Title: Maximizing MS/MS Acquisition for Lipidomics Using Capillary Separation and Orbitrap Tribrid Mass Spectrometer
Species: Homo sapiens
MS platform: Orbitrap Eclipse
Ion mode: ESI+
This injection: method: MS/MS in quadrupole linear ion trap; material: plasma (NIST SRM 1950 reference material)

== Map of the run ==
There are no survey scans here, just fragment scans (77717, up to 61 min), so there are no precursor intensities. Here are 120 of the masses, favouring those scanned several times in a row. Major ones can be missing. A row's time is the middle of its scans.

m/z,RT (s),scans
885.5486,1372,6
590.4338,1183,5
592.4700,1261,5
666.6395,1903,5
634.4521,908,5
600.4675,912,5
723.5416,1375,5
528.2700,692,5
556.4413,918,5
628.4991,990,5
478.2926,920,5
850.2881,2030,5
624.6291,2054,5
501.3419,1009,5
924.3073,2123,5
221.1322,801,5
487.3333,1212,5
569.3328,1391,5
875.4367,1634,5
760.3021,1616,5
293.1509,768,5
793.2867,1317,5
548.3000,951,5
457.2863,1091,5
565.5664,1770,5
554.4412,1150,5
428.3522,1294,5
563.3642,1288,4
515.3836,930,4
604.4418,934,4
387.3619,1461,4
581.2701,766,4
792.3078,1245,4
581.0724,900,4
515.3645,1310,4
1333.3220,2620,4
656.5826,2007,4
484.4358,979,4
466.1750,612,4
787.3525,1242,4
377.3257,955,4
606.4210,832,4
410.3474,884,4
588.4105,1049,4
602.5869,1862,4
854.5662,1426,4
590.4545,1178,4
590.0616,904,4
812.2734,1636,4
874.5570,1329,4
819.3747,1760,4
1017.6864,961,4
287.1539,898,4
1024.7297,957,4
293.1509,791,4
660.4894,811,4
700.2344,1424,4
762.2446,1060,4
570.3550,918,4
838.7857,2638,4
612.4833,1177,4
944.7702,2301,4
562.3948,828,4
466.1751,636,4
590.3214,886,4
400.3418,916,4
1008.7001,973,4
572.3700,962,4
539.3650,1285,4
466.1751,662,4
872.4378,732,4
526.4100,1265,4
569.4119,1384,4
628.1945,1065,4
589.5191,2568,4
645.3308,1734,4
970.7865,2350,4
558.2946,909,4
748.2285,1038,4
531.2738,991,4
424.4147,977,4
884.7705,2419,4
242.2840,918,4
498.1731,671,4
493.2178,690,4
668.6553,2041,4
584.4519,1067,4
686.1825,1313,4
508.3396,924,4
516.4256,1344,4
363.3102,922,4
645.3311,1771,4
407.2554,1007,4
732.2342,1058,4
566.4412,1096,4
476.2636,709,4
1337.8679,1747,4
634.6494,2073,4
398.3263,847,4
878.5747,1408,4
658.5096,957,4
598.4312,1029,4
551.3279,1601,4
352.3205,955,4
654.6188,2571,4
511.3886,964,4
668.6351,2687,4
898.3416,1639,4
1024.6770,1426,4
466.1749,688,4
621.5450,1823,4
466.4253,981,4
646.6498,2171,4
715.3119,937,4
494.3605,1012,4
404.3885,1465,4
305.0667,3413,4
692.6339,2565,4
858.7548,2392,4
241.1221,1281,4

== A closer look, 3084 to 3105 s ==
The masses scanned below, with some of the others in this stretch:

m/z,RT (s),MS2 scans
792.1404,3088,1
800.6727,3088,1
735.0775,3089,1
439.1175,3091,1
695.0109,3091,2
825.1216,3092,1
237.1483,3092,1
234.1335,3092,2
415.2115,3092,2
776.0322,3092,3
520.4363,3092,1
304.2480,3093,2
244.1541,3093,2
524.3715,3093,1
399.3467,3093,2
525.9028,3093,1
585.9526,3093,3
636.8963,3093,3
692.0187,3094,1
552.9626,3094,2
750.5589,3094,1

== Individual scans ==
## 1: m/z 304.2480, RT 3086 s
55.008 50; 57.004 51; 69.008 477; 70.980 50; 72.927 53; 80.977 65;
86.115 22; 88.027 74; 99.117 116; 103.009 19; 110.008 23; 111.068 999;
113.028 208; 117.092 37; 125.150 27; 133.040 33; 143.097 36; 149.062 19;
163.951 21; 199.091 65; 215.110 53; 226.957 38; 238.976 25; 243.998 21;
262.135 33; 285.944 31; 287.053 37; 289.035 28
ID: Unassigned.

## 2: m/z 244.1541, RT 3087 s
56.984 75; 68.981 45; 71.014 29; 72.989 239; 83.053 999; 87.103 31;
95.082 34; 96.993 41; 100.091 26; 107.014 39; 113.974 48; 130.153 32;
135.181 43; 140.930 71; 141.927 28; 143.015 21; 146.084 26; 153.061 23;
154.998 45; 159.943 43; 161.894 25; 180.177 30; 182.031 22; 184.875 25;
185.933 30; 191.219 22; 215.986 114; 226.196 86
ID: Ion formula probably C12H22NO4+. Some main peaks are unassigned, so the spectrum may be mixed.

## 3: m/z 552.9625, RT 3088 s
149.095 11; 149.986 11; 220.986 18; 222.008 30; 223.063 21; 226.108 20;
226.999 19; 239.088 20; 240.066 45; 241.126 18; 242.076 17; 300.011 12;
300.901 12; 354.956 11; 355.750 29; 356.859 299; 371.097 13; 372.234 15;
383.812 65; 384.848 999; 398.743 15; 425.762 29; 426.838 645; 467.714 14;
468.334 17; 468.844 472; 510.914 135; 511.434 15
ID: Reads as inorganic or metal-containing ion. Confidence 0.65.

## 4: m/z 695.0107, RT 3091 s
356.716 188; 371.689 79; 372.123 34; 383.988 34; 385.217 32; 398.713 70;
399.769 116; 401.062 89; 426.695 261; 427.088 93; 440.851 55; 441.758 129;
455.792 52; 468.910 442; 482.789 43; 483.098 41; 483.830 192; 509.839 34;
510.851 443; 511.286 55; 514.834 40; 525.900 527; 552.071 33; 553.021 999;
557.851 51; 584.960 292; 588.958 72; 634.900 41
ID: Reads as inorganic or metal-containing ion. Confidence 0.65.

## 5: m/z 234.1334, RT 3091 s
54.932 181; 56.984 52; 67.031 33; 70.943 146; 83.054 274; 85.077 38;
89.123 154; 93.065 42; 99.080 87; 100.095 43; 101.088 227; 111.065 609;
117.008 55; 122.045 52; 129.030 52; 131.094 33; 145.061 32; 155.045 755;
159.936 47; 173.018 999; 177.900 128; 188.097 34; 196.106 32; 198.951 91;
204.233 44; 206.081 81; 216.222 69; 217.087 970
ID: Unknown.

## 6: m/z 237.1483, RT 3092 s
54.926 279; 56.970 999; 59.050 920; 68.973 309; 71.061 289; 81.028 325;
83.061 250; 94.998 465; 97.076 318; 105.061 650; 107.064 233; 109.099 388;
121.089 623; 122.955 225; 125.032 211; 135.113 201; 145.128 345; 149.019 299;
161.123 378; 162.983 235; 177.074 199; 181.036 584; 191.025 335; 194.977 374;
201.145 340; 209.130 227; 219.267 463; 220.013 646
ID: Unknown.

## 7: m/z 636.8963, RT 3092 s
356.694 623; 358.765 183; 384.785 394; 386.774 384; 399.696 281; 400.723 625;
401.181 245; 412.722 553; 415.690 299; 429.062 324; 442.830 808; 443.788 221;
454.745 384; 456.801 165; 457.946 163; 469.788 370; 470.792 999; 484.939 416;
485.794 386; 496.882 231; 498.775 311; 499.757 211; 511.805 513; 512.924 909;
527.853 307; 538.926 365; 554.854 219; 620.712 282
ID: Reads as inorganic or metal-containing ion. Confidence 0.65.

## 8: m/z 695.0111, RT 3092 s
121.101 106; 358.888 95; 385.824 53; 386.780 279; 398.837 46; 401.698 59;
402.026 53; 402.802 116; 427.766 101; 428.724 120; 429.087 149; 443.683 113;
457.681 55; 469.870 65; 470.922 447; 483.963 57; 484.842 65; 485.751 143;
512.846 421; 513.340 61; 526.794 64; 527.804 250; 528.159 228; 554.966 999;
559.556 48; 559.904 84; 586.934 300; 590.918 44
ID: Reads as inorganic or metal-containing ion. Confidence 0.65.

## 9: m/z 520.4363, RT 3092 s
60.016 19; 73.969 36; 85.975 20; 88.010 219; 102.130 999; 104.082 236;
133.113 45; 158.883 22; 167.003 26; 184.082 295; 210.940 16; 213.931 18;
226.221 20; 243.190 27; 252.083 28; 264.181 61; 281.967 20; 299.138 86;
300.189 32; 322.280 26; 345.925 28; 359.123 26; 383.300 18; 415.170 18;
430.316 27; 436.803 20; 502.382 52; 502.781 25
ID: Ion formula probably C32H58NO4+. Some main peaks are unassigned, so the spectrum may be mixed.

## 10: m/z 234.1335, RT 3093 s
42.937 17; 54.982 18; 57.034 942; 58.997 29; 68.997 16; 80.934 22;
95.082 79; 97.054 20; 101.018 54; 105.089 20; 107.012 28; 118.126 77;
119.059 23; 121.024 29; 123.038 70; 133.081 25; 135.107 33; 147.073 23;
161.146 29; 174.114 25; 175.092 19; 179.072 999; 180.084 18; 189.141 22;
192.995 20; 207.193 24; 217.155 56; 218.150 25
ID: Ion formula probably C10H20NO5+. Some main peaks are unassigned, so the spectrum may be mixed.

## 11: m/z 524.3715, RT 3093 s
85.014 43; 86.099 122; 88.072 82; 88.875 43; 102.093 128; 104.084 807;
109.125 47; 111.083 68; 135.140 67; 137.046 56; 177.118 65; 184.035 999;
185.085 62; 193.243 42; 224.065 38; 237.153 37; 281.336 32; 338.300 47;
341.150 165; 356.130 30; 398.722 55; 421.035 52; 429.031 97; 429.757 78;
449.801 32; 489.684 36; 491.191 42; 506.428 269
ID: Ion formula probably C26H55NO7P+. A better scan would help confirm this.

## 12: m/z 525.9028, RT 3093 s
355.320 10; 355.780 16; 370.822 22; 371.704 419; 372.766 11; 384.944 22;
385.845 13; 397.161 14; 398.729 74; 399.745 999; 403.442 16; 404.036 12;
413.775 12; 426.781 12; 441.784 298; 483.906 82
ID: Reads as inorganic or metal-containing ion. Confidence 0.65.

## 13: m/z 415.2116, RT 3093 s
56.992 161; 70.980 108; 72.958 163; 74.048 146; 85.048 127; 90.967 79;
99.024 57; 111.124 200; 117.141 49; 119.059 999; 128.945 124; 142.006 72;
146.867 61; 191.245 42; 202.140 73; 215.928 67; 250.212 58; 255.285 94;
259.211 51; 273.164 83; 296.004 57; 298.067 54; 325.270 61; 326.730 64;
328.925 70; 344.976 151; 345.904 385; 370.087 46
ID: Ion formula probably C24H31O6+. A better scan would help confirm this. Some main peaks are unassigned, so the spectrum may be mixed.

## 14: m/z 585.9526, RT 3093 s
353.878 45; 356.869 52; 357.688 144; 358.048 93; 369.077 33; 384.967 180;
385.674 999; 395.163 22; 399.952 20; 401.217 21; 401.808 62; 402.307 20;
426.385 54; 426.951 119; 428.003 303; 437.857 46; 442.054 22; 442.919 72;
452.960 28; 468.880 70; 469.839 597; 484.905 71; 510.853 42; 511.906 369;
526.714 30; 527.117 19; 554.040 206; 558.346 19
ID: Reads as inorganic or metal-containing ion. Confidence 0.65.

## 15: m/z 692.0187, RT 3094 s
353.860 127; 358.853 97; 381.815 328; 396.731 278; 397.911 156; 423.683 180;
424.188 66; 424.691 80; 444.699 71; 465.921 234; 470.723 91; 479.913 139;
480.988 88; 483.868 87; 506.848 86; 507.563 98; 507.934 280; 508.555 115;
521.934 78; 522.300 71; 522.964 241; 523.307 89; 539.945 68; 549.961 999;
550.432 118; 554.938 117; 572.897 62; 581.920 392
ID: Reads as inorganic or metal-containing ion. Confidence 0.65.

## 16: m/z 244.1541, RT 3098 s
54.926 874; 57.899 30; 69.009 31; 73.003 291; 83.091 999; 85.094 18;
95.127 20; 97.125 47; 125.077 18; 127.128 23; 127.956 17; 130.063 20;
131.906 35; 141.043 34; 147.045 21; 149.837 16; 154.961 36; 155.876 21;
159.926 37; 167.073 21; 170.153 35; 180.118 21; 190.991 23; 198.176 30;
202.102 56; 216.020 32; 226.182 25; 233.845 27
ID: The ion is C12H22NO4+. A better scan would help confirm this. Some main peaks are unassigned, so the spectrum may be mixed.

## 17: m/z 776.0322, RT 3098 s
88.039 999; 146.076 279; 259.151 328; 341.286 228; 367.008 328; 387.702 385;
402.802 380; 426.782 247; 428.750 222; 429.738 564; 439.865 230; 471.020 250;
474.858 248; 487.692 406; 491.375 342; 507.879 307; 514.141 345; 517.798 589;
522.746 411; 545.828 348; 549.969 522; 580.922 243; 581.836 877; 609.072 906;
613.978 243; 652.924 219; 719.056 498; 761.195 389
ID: Neutral losses: C6H10O5 to 613.978.

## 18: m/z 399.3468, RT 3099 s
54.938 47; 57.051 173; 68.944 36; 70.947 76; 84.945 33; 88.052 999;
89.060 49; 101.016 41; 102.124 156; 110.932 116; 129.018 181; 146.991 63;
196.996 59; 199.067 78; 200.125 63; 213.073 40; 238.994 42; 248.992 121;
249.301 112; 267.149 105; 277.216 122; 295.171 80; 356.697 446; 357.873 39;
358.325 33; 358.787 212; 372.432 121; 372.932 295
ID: Ion formula probably C24H47O4+. Some main peaks are unassigned, so the spectrum may be mixed.

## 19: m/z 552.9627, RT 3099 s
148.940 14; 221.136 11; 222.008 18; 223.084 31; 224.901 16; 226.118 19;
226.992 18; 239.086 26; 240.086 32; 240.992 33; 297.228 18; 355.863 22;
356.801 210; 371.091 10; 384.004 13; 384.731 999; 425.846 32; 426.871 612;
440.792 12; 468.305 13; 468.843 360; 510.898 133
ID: Reads as inorganic or metal-containing ion. Confidence 0.65.

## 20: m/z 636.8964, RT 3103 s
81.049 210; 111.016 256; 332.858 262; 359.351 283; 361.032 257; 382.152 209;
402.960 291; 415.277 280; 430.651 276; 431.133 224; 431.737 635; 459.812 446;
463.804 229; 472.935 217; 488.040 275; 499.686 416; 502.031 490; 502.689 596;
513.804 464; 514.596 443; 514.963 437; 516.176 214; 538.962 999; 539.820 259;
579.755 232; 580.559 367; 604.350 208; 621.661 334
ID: Reads as inorganic or metal-containing ion. Confidence 0.65.

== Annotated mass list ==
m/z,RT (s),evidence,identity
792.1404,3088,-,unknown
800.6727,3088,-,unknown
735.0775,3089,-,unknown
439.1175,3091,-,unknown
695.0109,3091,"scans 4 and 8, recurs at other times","probably an inorganic or metal-containing ion (perhaps background, or a peak's tail)"
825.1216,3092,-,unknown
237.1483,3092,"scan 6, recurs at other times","unknown (perhaps background, or a peak's tail)"
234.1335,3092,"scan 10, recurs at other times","tentatively C10H20NO5+ (the spectrum may be mixed) (perhaps background, or a peak's tail)"
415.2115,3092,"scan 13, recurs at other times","tentatively C24H31O6+ (the spectrum may be mixed) (perhaps background, or a peak's tail)"
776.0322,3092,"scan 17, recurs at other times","unknown (perhaps background, or a peak's tail)"
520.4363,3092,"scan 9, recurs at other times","tentatively C32H58NO4+ (the spectrum may be mixed) (perhaps background, or a peak's tail)"
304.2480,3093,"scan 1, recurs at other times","unknown (perhaps background, or a peak's tail)"
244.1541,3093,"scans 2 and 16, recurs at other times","tentatively C12H22NO4+ (the spectrum may be mixed) (perhaps background, or a peak's tail)"
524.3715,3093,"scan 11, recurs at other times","tentatively C26H55NO7P+ (perhaps background, or a peak's tail)"
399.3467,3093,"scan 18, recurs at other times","tentatively C24H47O4+ (the spectrum may be mixed) (perhaps background, or a peak's tail)"
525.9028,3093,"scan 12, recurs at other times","probably an inorganic or metal-containing ion (perhaps background, or a peak's tail)"
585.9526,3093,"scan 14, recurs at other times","probably an inorganic or metal-containing ion (perhaps background, or a peak's tail)"
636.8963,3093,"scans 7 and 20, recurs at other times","probably an inorganic or metal-containing ion (perhaps background, or a peak's tail)"
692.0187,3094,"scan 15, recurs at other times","probably an inorganic or metal-containing ion (perhaps background, or a peak's tail)"
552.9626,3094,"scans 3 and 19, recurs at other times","probably an inorganic or metal-containing ion (perhaps background, or a peak's tail)"
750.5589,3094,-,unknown